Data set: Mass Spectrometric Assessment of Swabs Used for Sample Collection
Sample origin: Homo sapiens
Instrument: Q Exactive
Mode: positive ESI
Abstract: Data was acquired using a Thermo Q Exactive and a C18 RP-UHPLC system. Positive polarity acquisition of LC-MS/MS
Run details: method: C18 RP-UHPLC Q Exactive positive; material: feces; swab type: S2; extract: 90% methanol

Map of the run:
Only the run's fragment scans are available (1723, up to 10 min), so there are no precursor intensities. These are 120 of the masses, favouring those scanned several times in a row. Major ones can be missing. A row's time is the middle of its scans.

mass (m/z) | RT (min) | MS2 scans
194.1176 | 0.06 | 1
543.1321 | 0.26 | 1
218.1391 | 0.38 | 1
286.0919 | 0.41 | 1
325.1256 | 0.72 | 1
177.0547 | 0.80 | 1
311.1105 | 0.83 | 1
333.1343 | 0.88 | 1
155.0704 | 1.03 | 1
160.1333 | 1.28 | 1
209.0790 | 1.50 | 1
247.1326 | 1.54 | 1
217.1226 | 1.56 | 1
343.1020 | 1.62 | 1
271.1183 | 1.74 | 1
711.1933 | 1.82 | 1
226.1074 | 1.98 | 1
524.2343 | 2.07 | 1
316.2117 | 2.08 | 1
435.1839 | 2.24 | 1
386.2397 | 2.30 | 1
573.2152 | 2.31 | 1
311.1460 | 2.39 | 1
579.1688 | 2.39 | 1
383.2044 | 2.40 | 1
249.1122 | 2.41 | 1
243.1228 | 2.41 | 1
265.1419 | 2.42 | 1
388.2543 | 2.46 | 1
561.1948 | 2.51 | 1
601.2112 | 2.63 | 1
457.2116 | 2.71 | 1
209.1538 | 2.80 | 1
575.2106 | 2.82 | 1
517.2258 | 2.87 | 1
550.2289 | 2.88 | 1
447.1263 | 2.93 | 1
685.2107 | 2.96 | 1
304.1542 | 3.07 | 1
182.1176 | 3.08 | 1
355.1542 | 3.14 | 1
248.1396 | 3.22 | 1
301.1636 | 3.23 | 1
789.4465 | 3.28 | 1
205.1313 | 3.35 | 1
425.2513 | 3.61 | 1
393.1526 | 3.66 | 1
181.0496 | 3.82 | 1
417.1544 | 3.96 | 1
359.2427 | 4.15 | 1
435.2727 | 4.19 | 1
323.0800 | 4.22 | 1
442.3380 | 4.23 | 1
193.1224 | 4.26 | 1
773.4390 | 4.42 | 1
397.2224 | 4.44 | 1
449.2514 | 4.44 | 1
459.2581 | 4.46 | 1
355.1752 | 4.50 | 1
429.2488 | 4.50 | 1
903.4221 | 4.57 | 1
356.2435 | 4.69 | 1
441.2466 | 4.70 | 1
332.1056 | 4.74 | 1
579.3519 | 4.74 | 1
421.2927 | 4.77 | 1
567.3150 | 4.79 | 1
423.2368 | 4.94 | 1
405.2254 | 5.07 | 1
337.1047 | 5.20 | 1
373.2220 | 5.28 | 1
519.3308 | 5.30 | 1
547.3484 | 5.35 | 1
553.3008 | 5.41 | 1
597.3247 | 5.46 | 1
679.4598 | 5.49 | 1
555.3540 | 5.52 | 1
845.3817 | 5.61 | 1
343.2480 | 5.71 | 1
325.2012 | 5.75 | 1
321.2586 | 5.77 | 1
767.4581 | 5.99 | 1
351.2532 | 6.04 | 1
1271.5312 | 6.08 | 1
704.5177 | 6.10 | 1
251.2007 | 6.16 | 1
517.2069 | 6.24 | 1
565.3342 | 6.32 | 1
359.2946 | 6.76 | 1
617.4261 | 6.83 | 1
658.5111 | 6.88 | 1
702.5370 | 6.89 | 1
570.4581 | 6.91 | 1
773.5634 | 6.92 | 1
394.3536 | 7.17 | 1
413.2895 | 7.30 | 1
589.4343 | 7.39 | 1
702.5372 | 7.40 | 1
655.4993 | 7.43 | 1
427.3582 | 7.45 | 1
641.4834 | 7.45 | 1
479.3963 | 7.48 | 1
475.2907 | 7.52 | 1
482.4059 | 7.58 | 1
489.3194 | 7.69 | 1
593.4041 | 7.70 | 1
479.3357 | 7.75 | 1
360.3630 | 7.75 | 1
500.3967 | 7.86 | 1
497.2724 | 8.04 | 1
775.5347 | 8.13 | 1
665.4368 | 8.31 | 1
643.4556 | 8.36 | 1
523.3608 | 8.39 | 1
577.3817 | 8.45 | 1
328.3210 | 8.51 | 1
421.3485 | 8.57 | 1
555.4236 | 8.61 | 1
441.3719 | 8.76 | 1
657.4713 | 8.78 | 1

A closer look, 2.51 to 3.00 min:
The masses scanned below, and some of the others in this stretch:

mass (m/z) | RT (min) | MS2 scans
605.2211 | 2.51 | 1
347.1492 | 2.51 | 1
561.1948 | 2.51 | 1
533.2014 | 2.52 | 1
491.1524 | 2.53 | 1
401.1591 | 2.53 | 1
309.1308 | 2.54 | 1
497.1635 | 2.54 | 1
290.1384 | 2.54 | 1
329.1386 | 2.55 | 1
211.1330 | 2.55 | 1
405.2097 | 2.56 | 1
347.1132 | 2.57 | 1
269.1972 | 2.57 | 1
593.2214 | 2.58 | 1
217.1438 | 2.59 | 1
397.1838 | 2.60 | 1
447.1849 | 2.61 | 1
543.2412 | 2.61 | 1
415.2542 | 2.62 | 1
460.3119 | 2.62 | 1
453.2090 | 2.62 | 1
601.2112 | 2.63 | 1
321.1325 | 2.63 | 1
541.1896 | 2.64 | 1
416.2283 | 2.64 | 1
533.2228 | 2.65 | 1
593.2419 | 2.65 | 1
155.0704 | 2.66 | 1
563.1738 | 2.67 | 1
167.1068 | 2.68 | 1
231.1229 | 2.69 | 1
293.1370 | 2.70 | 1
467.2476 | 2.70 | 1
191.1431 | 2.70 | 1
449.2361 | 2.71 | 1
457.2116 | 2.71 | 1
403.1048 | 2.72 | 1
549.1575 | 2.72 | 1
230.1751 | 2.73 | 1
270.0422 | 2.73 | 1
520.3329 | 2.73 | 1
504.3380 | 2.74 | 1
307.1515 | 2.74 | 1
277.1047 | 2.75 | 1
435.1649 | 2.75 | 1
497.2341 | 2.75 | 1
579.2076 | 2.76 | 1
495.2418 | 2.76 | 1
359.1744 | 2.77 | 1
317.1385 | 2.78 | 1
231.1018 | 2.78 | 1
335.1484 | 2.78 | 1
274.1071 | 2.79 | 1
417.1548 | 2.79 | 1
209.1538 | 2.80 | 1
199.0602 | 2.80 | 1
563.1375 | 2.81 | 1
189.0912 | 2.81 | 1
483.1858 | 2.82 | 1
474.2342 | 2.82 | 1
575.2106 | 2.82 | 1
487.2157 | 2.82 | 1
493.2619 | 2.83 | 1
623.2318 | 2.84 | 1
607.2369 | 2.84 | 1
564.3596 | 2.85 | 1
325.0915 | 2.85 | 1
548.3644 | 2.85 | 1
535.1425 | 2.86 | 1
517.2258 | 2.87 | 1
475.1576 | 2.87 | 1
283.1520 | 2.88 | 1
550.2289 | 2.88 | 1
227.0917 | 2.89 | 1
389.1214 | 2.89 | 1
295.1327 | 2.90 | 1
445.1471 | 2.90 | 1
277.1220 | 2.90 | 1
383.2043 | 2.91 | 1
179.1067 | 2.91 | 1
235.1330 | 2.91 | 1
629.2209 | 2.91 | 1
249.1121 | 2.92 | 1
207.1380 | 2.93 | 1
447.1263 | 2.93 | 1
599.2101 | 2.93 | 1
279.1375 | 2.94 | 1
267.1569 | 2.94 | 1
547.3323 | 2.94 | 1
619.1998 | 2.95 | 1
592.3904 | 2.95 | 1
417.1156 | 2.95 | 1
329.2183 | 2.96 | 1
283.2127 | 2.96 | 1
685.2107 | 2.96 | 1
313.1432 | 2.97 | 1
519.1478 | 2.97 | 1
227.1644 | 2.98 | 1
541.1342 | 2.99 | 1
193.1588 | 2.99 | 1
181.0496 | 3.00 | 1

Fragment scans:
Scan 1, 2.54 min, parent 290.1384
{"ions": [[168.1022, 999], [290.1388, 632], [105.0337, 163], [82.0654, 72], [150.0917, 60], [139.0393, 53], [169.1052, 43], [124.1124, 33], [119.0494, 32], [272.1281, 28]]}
[M+H]+, C16H19NO4, CN1C2CCC1C(C(=O)O)C(OC(=O)c1ccccc1)C2, Benzoylecgonine [level 2]. Class: Benzenoids / Benzene and substituted derivatives.
Assigned peaks:
82.0654 C5H8N+
105.0337 C7H5O+ benzoyl
119.0494 C8H7O+
124.1124 C8H14N+
150.0917 C9H12NO+
168.1022 C9H14NO2+ from *C1CC2CCC(C1C(=O)O)N2C
272.1281 C16H18NO3+ loss of H2O
290.1388 C16H20NO4+ precursor

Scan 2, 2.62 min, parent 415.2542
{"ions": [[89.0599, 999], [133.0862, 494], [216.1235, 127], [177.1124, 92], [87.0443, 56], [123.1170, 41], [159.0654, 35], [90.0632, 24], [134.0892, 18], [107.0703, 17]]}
C18H38O10, [M+H]+: Nonaethylene glycol or an isomer (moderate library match). OCCOCCOCCOCCOCCOCCOCCOCCOCCO. Belongs to Organooxygen compounds.
Assigned peaks:
87.0443 C4H7O2+
89.0599 C4H9O2+
107.0703 C4H11O3+
133.0862 C6H13O3+
177.1124 C8H17O4+

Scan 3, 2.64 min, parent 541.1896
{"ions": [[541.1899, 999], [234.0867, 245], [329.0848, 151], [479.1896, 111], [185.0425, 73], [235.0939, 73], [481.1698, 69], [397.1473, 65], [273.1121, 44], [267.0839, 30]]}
C23H34NaO13+; most likely C23H34O13 as [M+Na]+. No structure assigned. Class: Saccharolipids.
Assigned peaks:
185.0425 C6H10NaO5+
234.0867 C11H15NaO4+•
235.0939 C11H16NaO4+
267.0839 C11H16NaO6+
273.1121 C16H17O4+
329.0848 C12H18NaO9+
397.1473 C17H26NaO9+
479.1896 C22H32NaO10+ loss of CH2O3
481.1698 C21H30NaO11+ loss of C2H4O2
541.1899 C23H34NaO13+ precursor
Candidates for C23H34O13 [M+Na]+, with the chance of each:
0.21 COc1cc(CCCO)cc(OC)c1OC1OC(COC(=O)CC(C)(O)CC(=O)O)C(O)C(O)C1O (in silico)
0.79 not listed

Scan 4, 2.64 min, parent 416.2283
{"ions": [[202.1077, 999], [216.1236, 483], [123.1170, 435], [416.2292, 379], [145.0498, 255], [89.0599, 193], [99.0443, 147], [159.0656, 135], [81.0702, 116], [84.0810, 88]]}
C20H34NO8+; most likely C20H33NO8 as [M+H]+. No structure assigned.
Assigned peaks:
81.0702 C6H9+
84.0810 C5H10N+
89.0599 C4H9O2+
99.0443 C5H7O2+
123.1170 C9H15+
145.0498 C6H9O4+
159.0656 C7H11O4+
202.1077 C9H16NO4+
216.1236 C10H18NO4+
416.2292 C20H34NO8+ precursor

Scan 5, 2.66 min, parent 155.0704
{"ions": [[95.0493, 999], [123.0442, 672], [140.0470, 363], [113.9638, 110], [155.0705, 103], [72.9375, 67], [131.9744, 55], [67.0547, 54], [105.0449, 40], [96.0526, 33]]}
C8H11O3+; most likely C8H10O3 as [M+H]+. No structure assigned.
Assigned peaks:
67.0547 C5H7+ loss of C3H4O3
95.0493 C6H7O+ loss of C2H4O2
123.0442 C7H7O2+ loss of CH4O
140.0470 C7H8O3+•
155.0705 C8H11O3+ precursor
Candidates for C8H10O3 [M+H]+, with the chance of each:
0.18 Syringol, COc1cccc(OC)c1O
0.04 2,5-Dimethoxyphenol, COc1ccc(OC)c(O)c1
0.78 not listed

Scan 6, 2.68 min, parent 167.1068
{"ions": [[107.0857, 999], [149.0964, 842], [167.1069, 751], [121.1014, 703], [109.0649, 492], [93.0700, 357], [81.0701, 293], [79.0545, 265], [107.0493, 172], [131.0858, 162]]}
The ion is C10H15O2+.
Assigned peaks:
79.0545 C6H7+ loss of C4H8O2
81.0701 C6H9+ loss of C4H6O2
93.0700 C7H9+ loss of C3H6O2
107.0493 C7H7O+ loss of C3H8O
107.0857 C8H11+ loss of C2H4O2
109.0649 C7H9O+ loss of C3H6O
121.1014 C9H13+ loss of CH2O2
131.0858 C10H11+ loss of 2 H2O
149.0964 C10H13O+ loss of H2O
167.1069 C10H15O2+ precursor

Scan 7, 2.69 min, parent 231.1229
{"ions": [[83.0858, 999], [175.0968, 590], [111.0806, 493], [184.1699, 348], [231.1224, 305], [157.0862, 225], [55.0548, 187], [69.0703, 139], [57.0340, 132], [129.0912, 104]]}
The ion is C11H19O5+.
Assigned peaks:
55.0548 C4H7+
57.0340 C3H5O+
69.0703 C5H9+
83.0858 C6H11+
111.0806 C7H11O+
129.0912 C7H13O2+
157.0862 C8H13O3+ loss of C3H6O2
175.0968 C8H15O4+ loss of C3H4O
231.1224 C11H19O5+ precursor
Candidates for C11H18O5 [M+H]+, with the chance of each:
0.22 8-(oxiran-2-ylmethoxy)-8-oxooctanoic acid, O=C(O)CCCCCCC(=O)OCC1CO1
0.78 not listed

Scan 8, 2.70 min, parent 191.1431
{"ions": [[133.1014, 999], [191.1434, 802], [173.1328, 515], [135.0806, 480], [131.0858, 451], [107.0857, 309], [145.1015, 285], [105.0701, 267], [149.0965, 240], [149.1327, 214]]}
The ion is C13H19O+.
Assigned peaks:
105.0701 C8H9+ loss of C5H10O
107.0857 C8H11+ loss of C5H8O
131.0858 C10H11+ loss of C3H8O
133.1014 C10H13+ loss of C3H6O
135.0806 C9H11O+ loss of C4H8
145.1015 C11H13+ loss of C2H6O
149.0965 C10H13O+ loss of C3H6
149.1327 C11H17+ loss of C2H2O
173.1328 C13H17+ loss of H2O
191.1434 C13H19O+ precursor

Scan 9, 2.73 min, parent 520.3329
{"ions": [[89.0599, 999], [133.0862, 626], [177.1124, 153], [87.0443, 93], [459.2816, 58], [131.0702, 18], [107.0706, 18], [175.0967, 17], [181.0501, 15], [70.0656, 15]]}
C22H46O12, seen as [M+NH4]+. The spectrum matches undecaethylene glycol, OCCOCCOCCOCCOCCOCCOCCOCCOCCOCCOCCO (MSI level 2). Class: Organic oxygen compounds / Organooxygen compounds.
Assigned peaks:
87.0443 C4H7O2+
89.0599 C4H9O2+ from *CCOCCO
131.0702 C6H11O3+
133.0862 C6H13O3+ from *CCOCCOCCO
175.0967 C8H15O4+
177.1124 C8H17O4+ from *CCOCCOCCOCCO

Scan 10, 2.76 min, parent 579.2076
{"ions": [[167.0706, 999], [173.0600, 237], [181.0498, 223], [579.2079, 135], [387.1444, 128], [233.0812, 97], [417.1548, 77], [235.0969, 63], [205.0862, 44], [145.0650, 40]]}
The ion is C28H35O13+. Class: Lignan glycosides.
Assigned peaks:
145.0650 C10H9O+
167.0706 C9H11O3+
173.0600 C11H9O2+
181.0498 C9H9O4+
205.0862 C12H13O3+
233.0812 C13H13O4+
235.0969 C13H15O4+
387.1444 C21H23O7+
417.1548 C22H25O8+
579.2079 C28H35O13+ precursor
Candidates for C28H36O14 [M+H-H2O]+, with the chance of each:
0.15 COc1cc(C2OCC3(OC4OC(CO)C(O)C(O)C4O)C(c4cc(OC)c(O)c(OC)c4)OCC23)cc(OC)c1O
0.85 not listed

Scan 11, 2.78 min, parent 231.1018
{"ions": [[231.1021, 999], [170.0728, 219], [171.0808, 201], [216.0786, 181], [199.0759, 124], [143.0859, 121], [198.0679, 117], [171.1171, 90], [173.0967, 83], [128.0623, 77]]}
The ion is C14H15O3+.
Assigned peaks:
128.0623 C10H8+•
143.0859 C11H11+ loss of C3H4O3
170.0728 C12H10O+•
171.0808 C12H11O+ loss of C2H4O2
173.0967 C12H13O+ loss of C2H2O2
198.0679 C13H10O2+•
199.0759 C13H11O2+ loss of CH4O
216.0786 C13H12O3+•
231.1021 C14H15O3+ precursor

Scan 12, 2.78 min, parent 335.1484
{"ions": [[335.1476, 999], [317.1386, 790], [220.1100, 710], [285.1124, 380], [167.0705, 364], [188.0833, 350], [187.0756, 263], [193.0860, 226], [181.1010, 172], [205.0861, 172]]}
Tentative composition C18H23O6+. This ion alone may not settle the call.
Assigned peaks:
167.0705 C9H11O3+
181.1010 C14H13+
187.0756 C12H11O2+
188.0833 C12H12O2+•
193.0860 C11H13O3+
205.0861 C12H13O3+
220.1100 C13H16O3+•
285.1124 C17H17O4+
317.1386 C18H21O5+ loss of H2O
335.1476 C18H23O6+ precursor

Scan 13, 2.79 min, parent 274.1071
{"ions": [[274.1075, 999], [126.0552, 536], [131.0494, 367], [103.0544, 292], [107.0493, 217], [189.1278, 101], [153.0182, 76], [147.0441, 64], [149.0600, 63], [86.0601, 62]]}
The ion is C15H16NO4+.
Assigned peaks:
86.0601 C4H8NO+
103.0544 C8H7+
107.0493 C7H7O+
126.0552 C6H8NO2+
131.0494 C9H7O+
147.0441 C9H7O2+
149.0600 C9H9O2+
153.0182 C7H5O4+
274.1075 C15H16NO4+ precursor
Candidates for C15H15NO4 [M+H]+, with the chance of each:
0.18 Cc1cc(O)cc(=O)n1C(Cc1ccccc1)C(=O)O
0.16 Cc1c(O)c(=O)ccn1C(Cc1ccccc1)C(=O)O
0.66 not listed

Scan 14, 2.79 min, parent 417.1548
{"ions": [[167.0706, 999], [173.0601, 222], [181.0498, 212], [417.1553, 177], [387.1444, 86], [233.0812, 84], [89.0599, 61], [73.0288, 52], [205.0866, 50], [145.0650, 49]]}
The ion is C22H25O8+. Class: Furanoid lignans.
Assigned peaks:
73.0288 C3H5O2+
89.0599 C4H9O2+
145.0650 C10H9O+
167.0706 C9H11O3+
173.0601 C11H9O2+
181.0498 C9H9O4+
205.0866 C12H13O3+
233.0812 C13H13O4+
387.1444 C21H23O7+ loss of CH2O
417.1553 C22H25O8+ precursor

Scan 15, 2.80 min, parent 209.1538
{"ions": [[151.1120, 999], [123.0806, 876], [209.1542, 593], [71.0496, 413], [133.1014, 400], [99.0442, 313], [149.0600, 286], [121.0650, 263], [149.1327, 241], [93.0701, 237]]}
The ion is C13H21O2+.
Assigned peaks:
71.0496 C4H7O+
93.0701 C7H9+
99.0442 C5H7O2+
121.0650 C8H9O+ loss of C5H12O
123.0806 C8H11O+ loss of C5H10O
133.1014 C10H13+ loss of C3H8O2
149.1327 C11H17+ loss of C2H4O2
151.1120 C10H15O+ loss of C3H6O
209.1542 C13H21O2+ precursor

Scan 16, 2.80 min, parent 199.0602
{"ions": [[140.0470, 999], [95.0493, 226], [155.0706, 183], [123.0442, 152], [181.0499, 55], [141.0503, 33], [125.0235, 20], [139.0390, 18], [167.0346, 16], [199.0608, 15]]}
Neutral formula C9H10O5 ([M+H]+); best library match Syringic acid, SMILES COc1cc(C(=O)O)cc(OC)c1O. (Benzene and substituted derivatives).
Assigned peaks:
95.0493 C6H7O+
123.0442 C7H7O2+ loss of C2H4O3
125.0235 C6H5O3+ loss of C3H6O2
139.0390 C7H7O3+ loss of C2H4O2
140.0470 C7H8O3+•
155.0706 C8H11O3+ loss of CO2
167.0346 C8H7O4+ loss of CH4O
181.0499 C9H9O4+ loss of H2O
199.0608 C9H11O5+ precursor

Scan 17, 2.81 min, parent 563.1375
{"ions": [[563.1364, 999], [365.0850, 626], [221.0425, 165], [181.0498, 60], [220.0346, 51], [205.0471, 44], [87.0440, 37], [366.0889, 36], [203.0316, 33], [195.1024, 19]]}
Tentatively COc1cc(C(=O)OCC2OC(Oc3c(OC)cc(C(=O)O)cc3OC)C(O)C(O)C2O)cc(OC)c1O or a related isomer (C24H28O14, [M+Na]+). Class: Tannins.
Assigned peaks:
87.0440 C4H7O2+
181.0498 C9H9O4+
203.0316 C9H8NaO4+
205.0471 C9H10NaO4+
221.0425 C9H10NaO5+
365.0850 C15H18NaO9+
563.1364 C24H28NaO14+ precursor

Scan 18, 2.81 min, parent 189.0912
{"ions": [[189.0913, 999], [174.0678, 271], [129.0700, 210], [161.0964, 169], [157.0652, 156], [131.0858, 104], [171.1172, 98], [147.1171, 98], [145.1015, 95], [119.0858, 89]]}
The ion is C12H13O2+.
Assigned peaks:
119.0858 C9H11+ loss of C3H2O2
129.0700 C10H9+ loss of C2H4O2
131.0858 C10H11+ loss of C2H2O2
145.1015 C11H13+ loss of CO2
157.0652 C11H9O+ loss of CH4O
161.0964 C11H13O+ loss of CO
174.0678 C11H10O2+•
189.0913 C12H13O2+ precursor

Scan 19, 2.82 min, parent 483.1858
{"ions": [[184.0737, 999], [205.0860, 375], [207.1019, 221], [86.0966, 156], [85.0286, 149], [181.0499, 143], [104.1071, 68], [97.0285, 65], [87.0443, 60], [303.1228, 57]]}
Small ions: 104.1071 C5H14NO+, 97.0285 C5H5O2+, 87.0443 C4H7O2+, 86.0966 C5H12N+, 85.0286 C4H5O2+. No formula scored well. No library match.

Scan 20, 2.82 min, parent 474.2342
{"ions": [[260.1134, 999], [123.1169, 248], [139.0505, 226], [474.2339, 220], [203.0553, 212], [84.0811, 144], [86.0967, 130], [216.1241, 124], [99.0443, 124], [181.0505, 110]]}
Tentative composition C22H36NO10+.
Assigned peaks:
84.0811 C5H10N+
86.0967 C5H12N+
99.0443 C5H7O2+
123.1169 C9H15+
181.0505 C9H9O4+
203.0553 C8H11O6+
216.1241 C10H18NO4+
260.1134 C11H18NO6+
474.2339 C22H36NO10+ precursor

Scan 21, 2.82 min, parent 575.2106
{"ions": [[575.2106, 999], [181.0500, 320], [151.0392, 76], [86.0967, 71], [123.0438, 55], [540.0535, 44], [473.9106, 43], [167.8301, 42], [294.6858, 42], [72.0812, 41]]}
Small ions: 86.0967 C5H12N+, 72.0812 C4H10N+. No formula scored well. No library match.

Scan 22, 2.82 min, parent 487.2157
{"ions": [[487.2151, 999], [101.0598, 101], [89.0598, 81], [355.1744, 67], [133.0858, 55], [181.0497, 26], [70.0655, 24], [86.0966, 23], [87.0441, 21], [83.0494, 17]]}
Losses from the precursor: C5H8O4 to 355.1744. Small ions: 101.0598 C5H9O2+, 89.0598 C4H9O2+, 87.0441 C4H7O2+, 86.0966 C5H12N+, 83.0494 C5H7O+, 70.0655 C4H8N+. No formula scored well. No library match.

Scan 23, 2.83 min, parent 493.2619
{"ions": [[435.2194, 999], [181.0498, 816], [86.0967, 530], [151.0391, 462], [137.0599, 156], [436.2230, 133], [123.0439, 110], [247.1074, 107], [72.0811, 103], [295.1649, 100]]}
Small ions: 86.0967 C5H12N+, 72.0811 C4H10N+. No formula scored well. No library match.

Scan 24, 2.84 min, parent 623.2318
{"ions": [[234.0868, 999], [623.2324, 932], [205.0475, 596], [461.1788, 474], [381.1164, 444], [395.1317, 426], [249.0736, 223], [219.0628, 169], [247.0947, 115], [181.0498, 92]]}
C28H40NaO14+; most likely C28H40O14 as [M+Na]+. No structure assigned. Class: Lignan glycosides.
Assigned peaks:
181.0498 C9H9O4+
205.0475 C9H10NaO4+
219.0628 C10H12NaO4+
234.0868 C11H15NaO4+•
247.0947 C12H16NaO4+
249.0736 C11H14NaO5+
381.1164 C16H22NaO9+
395.1317 C17H24NaO9+
461.1788 C22H30NaO9+
623.2324 C28H40NaO14+ precursor
Candidates for C28H40O14 [M+Na]+, with the chance of each:
0.16 COc1cc(CCCO)cc(OC)c1OC(CO)C(O)c1cc(OC)c(OC2OC(CO)C(O)C(O)C2O)c(OC)c1 (in silico)
0.84 not listed

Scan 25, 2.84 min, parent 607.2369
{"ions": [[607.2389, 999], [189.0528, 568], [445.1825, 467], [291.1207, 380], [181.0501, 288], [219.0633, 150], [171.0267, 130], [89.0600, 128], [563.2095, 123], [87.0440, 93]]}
C28H40NaO13+; most likely C28H40O13 as [M+Na]+. No structure assigned. Class: Lignan glycosides.
Assigned peaks:
87.0440 C4H7O2+
89.0600 C4H9O2+
171.0267 C5H8NaO5+
181.0501 C9H9O4+
189.0528 C9H10NaO3+
219.0633 C10H12NaO4+
291.1207 C14H20NaO5+
445.1825 C22H30NaO8+
563.2095 C26H36NaO12+ loss of C2H4O
607.2389 C28H40NaO13+ precursor
Candidates for C28H40O13 [M+Na]+, with the chance of each:
0.09 COc1cc(CC(CO)C(CO)Cc2cc(OC)c(OC3OC(CO)C(O)C(O)C3O)c(OC)c2)cc(OC)c1O
0.07 COCC(Cc1cc(OC)c(O)c(OC)c1)C(COC1OC(CO)C(O)C(O)C1O)Cc1cc(O)c(O)c(OC)c1
0.84 not listed

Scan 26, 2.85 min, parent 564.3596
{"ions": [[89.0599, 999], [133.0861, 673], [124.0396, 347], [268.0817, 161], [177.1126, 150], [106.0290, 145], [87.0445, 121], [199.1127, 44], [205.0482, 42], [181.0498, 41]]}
The ion is C24H54NO13+. Class: Organooxygen compounds.
Assigned peaks:
87.0445 C4H7O2+
89.0599 C4H9O2+
133.0861 C6H13O3+
177.1126 C8H17O4+
181.0498 C9H9O4+
199.1127 C14H15O+
268.0817 C12H14NO6+

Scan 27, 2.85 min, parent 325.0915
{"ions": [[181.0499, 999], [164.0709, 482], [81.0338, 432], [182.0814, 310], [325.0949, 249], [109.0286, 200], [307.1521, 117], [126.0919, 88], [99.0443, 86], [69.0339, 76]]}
The ion is C15H17O8+.
Assigned peaks:
69.0339 C4H5O+
81.0338 C5H5O+
99.0443 C5H7O2+
109.0286 C6H5O2+
181.0499 C9H9O4+
325.0949 C15H17O8+ precursor
Candidates for C15H20O10 [M+H-2H2O]+, with the chance of each:
0.28 COc1cc(C(=O)OCC2OC(O)C(O)C(O)C2O)cc(OC)c1O
0.72 not listed

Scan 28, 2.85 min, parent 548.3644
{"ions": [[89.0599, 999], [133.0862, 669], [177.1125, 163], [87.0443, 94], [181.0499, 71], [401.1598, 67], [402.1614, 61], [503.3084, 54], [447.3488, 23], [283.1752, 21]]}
C24H54NO12+; most likely C24H50O12 as [M+NH4]+. No structure assigned. Class: Organooxygen compounds.
Assigned peaks:
87.0443 C4H7O2+
89.0599 C4H9O2+
133.0862 C6H13O3+
177.1125 C8H17O4+
181.0499 C9H9O4+
503.3084 C22H47O12+ loss of C2H7N
Candidates for C24H50O12 [M+NH4]+, with the chance of each:
0.13 CCOCCOCCOCCOCCOCCOCCOCCOCCOCCOCCOCCO (in silico)
0.87 not listed

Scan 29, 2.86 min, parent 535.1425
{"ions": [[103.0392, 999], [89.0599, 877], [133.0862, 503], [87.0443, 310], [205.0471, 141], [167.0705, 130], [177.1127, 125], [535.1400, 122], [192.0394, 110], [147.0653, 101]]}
C23H28NaO13+; most likely C23H28O13 as [M+Na]+. No structure assigned. Class: Tannins.
Assigned peaks:
87.0443 C4H7O2+
89.0599 C4H9O2+
103.0392 C4H7O3+
133.0862 C6H13O3+
147.0653 C6H11O4+
167.0705 C9H11O3+
177.1127 C8H17O4+
192.0394 C8H9NaO4+•
205.0471 C9H10NaO4+
535.1400 C23H28NaO13+ precursor
Candidates for C23H28O13 [M+Na]+, with the chance of each:
0.15 COc1cc(OC2OC(COC(=O)c3cc(OC)c(O)c(OC)c3)C(O)C(O)C2O)cc(OC)c1O (in silico)
0.03 COc1cc(C(=O)OCC2OC(Oc3c(OC)cc(O)cc3OC)C(O)C(O)C2O)cc(OC)c1O
0.03 COc1cc(C(=O)OCC2OC(Oc3cc(O)c(OC)c(OC)c3)C(O)C(O)C2O)cc(OC)c1O
0.79 not listed

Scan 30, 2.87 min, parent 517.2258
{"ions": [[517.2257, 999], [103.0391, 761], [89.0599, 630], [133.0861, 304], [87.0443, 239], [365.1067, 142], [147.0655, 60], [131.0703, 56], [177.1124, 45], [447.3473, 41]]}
C22H38NaO12+; most likely C22H38O12 as [M+Na]+. No structure assigned. This scan alone may not settle the call.
Assigned peaks:
87.0443 C4H7O2+
89.0599 C4H9O2+
103.0391 C4H7O3+
131.0703 C6H11O3+
133.0861 C6H13O3+
147.0655 C6H11O4+
177.1124 C8H17O4+
365.1067 C12H22NaO11+
517.2257 C22H38NaO12+ precursor

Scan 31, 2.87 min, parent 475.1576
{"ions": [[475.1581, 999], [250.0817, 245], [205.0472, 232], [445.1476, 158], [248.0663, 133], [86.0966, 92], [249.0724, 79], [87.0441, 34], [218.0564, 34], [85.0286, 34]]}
Losses from the precursor: CH2O to 445.1476. Small ions: 87.0441 C4H7O2+, 86.0966 C5H12N+, 85.0286 C4H5O2+. No formula scored well. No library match.

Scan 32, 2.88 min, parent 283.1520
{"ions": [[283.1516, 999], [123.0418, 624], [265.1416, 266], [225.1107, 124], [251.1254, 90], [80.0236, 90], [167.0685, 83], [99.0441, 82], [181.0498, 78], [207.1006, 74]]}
Losses from the precursor: H2O to 265.1416, CH4O to 251.1254. Small ions: 99.0441 C5H7O2+. Formula candidates: C13H24NaO5+ 0.13. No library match.

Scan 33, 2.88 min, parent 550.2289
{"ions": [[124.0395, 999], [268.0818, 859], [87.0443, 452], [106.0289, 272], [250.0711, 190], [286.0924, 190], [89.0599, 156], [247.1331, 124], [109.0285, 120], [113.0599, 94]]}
The ion is C27H36NO11+.
Assigned peaks:
87.0443 C4H7O2+
89.0599 C4H9O2+
106.0289 C6H4NO+
109.0285 C6H5O2+
113.0599 C6H9O2+
124.0395 C6H6NO2+
247.1331 C15H19O3+
250.0711 C12H12NO5+
268.0818 C12H14NO6+
286.0924 C12H16NO7+

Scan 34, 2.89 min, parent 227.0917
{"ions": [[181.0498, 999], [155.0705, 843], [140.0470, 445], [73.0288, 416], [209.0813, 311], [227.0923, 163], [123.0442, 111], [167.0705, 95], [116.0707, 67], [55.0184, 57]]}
Tentatively COc1cc(C(=O)CCO)cc(OC)c1O or a related isomer (C11H14O5, [M+H]+). Class: Organooxygen compounds.
Assigned peaks:
55.0184 C3H3O+
73.0288 C3H5O2+
123.0442 C7H7O2+
140.0470 C7H8O3+•
155.0705 C8H11O3+ loss of C3H4O2
167.0705 C9H11O3+ loss of C2H4O2
181.0498 C9H9O4+ loss of C2H6O
209.0813 C11H13O4+ loss of H2O
227.0923 C11H15O5+ precursor
Candidates for C11H14O5 [M+H]+, with the chance of each:
0.44 COc1cc(C(=O)CCO)cc(OC)c1O
0.03 COc1cc(C(=O)CCO)cc(CO)c1O
0.53 not listed

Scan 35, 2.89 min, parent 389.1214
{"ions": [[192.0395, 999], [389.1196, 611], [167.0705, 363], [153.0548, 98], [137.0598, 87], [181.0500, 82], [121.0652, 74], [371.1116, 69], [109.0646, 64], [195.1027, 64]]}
Tentative composition C18H22NaO8+.
Assigned peaks:
109.0646 C7H9O+
121.0652 C8H9O+
137.0598 C8H9O2+
153.0548 C8H9O3+
167.0705 C9H11O3+
181.0500 C9H9O4+
192.0395 C8H9NaO4+•
195.1027 C11H15O3+
371.1116 C18H20NaO7+ loss of H2O
389.1196 C18H22NaO8+ precursor
Candidates for C18H22O8 [M+Na]+, with the chance of each:
0.10 COc1cc(C(O)C(CO)Oc2c(OC)cc(O)cc2OC)ccc1O
0.04 COc1ccc(C(O)C(O)c2cc(OC)c(OC)c(OC)c2)c(O)c1O
0.86 not listed

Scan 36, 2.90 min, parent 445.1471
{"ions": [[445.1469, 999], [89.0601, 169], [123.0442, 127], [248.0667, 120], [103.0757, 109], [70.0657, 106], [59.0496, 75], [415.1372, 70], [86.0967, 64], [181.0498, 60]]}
Losses from the precursor: CH2O to 415.1372. Small ions: 123.0442 C7H7O2+, 103.0757 C5H11O2+, 89.0601 C4H9O2+, 86.0967 C5H12N+, 70.0657 C4H8N+, 59.0496 C3H7O+. No formula scored well. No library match.

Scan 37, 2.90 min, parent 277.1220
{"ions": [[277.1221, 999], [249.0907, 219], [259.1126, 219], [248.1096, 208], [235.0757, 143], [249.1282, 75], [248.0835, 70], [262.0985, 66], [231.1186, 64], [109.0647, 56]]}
The ion is C19H17O2+.
Assigned peaks:
109.0647 C7H9O+
235.0757 C16H11O2+ loss of C3H6
248.0835 C17H12O2+•
249.0907 C17H13O2+ loss of C2H4
249.1282 C18H17O+ loss of CO
259.1126 C19H15O+ loss of H2O
262.0985 C18H14O2+•
277.1221 C19H17O2+ precursor
Candidates for C19H18O3 [M+H-H2O]+, with the chance of each:
0.21 Tanshinone Iia, Cc1coc2c1C(=O)C(=O)c1c-2ccc2c1CCCC2(C)C
0.79 not listed

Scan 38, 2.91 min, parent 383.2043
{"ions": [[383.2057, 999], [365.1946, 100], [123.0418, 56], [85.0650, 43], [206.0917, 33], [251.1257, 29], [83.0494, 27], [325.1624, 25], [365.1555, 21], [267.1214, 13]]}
Losses from the precursor: H2O to 365.1946. Small ions: 85.0650 C5H9O+, 83.0494 C5H7O+. No formula scored well. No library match.

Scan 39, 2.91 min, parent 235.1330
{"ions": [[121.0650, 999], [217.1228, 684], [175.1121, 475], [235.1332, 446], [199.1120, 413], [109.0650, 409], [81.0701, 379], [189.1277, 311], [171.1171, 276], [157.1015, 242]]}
Level 3: related to the [M+H]+ ion of Rupestonic acid, C=C(C(=O)O)C1CCC(C)C2CC(=O)C(C)=C2C1, with -CH2 (-14.0157 Da). Likely C14H18O3, observed as [M+H]+. Reads as one CH2 fewer (demethylated form or lower homolog). Treat the relationship as a lead only.
Assigned peaks:
81.0701 C6H9+
109.0650 C7H9O+
121.0650 C8H9O+
157.1015 C12H13+ loss of C2H6O3
171.1171 C13H15+ loss of CH2O2 + H2O
175.1121 C12H15O+ loss of C2H4O2
189.1277 C13H17O+ loss of CH2O2
199.1120 C14H15O+ loss of 2 H2O
217.1228 C14H17O2+ loss of H2O
235.1332 C14H19O3+ precursor

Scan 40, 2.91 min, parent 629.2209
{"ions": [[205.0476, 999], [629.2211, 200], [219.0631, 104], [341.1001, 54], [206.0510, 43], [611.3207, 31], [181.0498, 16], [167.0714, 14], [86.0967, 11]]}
Appears at about the same time as scan 25, and the two masses fit one molecule, C28H40O13, as [M+Na]+ there and [M+2Na-H]+ here. Going by this scan only: C30H38NaO13+; most likely C30H38O13 as [M+Na]+. No structure assigned.
Assigned peaks:
205.0476 C9H10NaO4+
219.0631 C10H12NaO4+
341.1001 C17H18NaO6+
629.2211 C30H38NaO13+ precursor

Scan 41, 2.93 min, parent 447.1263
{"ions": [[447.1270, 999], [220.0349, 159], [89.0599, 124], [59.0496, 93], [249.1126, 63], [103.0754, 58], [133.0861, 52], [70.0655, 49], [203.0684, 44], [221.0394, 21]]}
Small ions: 133.0861 C6H13O3+, 103.0754 C5H11O2+, 89.0599 C4H9O2+, 70.0655 C4H8N+, 59.0496 C3H7O+. No formula scored well. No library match.

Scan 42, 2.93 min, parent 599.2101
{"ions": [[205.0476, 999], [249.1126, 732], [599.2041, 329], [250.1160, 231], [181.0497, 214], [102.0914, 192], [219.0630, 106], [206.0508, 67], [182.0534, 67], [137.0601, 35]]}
C29H36NaO12+; most likely C29H36O12 as [M+Na]+. No structure assigned. This scan alone may not settle the call.
Assigned peaks:
181.0497 C9H9O4+
205.0476 C9H10NaO4+
219.0630 C10H12NaO4+
249.1126 C14H17O4+
599.2041 C29H36NaO12+ precursor

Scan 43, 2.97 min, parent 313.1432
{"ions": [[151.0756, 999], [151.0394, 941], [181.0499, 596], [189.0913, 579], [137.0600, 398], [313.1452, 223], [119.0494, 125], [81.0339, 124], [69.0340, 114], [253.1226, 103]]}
The ion is C19H21O4+.
Assigned peaks:
69.0340 C4H5O+
81.0339 C5H5O+
119.0494 C8H7O+
137.0600 C8H9O2+
151.0394 C8H7O3+
151.0756 C9H11O2+
181.0499 C9H9O4+
189.0913 C12H13O2+
253.1226 C17H17O2+ loss of C2H4O2
313.1452 C19H21O4+ precursor

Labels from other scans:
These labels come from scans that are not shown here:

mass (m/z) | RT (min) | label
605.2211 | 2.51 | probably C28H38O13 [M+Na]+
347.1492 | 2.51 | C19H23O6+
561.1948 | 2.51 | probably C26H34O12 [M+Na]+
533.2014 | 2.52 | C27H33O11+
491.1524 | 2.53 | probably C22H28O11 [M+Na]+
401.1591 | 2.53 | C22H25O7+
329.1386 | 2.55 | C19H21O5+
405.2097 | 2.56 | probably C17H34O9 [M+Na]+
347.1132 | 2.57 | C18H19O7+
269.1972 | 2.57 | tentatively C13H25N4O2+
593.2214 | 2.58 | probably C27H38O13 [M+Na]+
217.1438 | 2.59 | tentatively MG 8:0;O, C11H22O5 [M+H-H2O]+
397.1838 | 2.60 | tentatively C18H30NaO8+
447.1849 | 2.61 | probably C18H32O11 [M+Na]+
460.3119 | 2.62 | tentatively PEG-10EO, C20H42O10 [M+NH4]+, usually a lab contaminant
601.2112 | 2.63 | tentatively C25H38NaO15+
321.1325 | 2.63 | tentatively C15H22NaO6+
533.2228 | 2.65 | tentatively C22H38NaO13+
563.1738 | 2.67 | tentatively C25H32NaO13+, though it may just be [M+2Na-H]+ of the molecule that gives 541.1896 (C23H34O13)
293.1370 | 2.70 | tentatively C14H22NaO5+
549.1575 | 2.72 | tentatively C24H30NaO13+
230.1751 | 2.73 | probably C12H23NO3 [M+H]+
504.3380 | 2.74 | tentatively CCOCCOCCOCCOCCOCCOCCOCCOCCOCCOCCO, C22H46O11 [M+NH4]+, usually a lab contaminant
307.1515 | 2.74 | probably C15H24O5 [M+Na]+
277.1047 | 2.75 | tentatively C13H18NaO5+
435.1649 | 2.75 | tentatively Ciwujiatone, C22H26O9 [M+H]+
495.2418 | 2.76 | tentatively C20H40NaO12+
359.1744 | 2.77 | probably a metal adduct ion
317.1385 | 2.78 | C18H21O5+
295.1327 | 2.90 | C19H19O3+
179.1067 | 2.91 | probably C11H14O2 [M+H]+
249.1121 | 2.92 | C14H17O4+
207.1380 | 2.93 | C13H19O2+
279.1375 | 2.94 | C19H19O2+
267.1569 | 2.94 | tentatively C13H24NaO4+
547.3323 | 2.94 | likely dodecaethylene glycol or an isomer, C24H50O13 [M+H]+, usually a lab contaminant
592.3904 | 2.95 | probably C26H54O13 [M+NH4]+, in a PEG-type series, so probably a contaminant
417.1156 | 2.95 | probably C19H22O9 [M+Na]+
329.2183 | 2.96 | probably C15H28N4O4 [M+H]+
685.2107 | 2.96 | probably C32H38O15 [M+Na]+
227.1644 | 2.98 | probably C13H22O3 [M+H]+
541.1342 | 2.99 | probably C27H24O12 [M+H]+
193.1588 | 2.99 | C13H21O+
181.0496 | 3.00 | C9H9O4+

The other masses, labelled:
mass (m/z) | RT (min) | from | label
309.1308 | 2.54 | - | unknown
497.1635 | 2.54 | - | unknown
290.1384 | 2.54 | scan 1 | putatively Benzoylecgonine, C16H19NO4 [M+H]+
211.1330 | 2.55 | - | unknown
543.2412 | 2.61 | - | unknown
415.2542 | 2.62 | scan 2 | tentatively Nonaethylene glycol or an isomer, C18H38O10 [M+H]+, usually a lab contaminant
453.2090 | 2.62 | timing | probably [M+K]+ of the molecule that gives 415.2542 (tentatively Nonaethylene glycol or an isomer), usually a lab contaminant
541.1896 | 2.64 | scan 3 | probably C23H34O13 [M+Na]+
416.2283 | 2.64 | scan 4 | probably C20H33NO8 [M+H]+
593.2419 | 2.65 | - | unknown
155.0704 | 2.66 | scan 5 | probably C8H10O3 [M+H]+
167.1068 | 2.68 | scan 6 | C10H15O2+
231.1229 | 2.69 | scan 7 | C11H19O5+
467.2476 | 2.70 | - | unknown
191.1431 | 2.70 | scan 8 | C13H19O+
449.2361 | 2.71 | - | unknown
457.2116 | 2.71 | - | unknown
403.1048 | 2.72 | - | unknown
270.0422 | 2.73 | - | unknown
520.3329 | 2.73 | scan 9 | putatively undecaethylene glycol, C22H46O12 [M+NH4]+, usually a lab contaminant
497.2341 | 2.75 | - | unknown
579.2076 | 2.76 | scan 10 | C28H35O13+
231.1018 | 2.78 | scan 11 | C14H15O3+
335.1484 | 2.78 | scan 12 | tentatively C18H23O6+
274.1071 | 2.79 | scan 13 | C15H16NO4+
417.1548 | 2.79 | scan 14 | C22H25O8+
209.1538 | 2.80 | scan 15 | C13H21O2+
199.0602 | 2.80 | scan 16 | putatively Syringic acid, C9H10O5 [M+H]+
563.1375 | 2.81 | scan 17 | tentatively COc1cc(C(=O)OCC2OC(Oc3c(OC)cc(C(=O)O)cc3OC)C(O)C(O)C2O)cc(OC)c1O or an isomer, C24H28O14 [M+Na]+
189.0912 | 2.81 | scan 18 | C12H13O2+
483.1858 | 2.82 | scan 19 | unknown
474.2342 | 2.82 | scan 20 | tentatively C22H36NO10+
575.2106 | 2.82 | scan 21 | unknown
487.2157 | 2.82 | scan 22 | unknown
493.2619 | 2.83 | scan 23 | unknown
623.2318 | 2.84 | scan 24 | probably C28H40O14 [M+Na]+
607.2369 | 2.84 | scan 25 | probably C28H40O13 [M+Na]+
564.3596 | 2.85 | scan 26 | C24H54NO13+, in a PEG-type series, so probably a contaminant
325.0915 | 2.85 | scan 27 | C15H17O8+
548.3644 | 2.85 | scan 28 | probably C24H50O12 [M+NH4]+, in a PEG-type series, so probably a contaminant
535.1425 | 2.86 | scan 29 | probably C23H28O13 [M+Na]+
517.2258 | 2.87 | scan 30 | probably C22H38O12 [M+Na]+
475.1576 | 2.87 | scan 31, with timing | probably [2M+Na]+ of the molecule that gives 227.0917 (tentatively COc1cc(C(=O)CCO)cc(OC)c1O or an isomer)
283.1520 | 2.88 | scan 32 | unknown
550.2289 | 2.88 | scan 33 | C27H36NO11+
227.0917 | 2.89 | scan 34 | tentatively COc1cc(C(=O)CCO)cc(OC)c1O or an isomer, C11H14O5 [M+H]+
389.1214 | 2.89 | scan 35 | tentatively C18H22NaO8+
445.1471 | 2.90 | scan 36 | unknown
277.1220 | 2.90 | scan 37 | C19H17O2+
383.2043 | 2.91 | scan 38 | unknown
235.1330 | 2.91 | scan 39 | probably C14H18O3 [M+H]+
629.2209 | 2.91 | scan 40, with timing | probably C30H38O13 [M+Na]+, though it may just be [M+2Na-H]+ of the molecule that gives 607.2369 (C28H40O13)
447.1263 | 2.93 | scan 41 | unknown
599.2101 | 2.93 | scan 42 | probably C29H36O12 [M+Na]+
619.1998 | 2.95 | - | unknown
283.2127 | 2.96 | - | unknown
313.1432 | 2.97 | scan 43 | C19H21O4+
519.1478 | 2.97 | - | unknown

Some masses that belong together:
- At 2.62 min, 2 masses probably come from one molecule, tentatively Nonaethylene glycol or an isomer (C18H38O10), usually a lab contaminant: 415.2542 [M+H]+ and 453.2090 [M+K]+.
- At 2.89 min, 2 masses probably come from one molecule, tentatively COc1cc(C(=O)CCO)cc(OC)c1O or an isomer (C11H14O5): 227.0917 [M+H]+ and 475.1576 [2M+Na]+.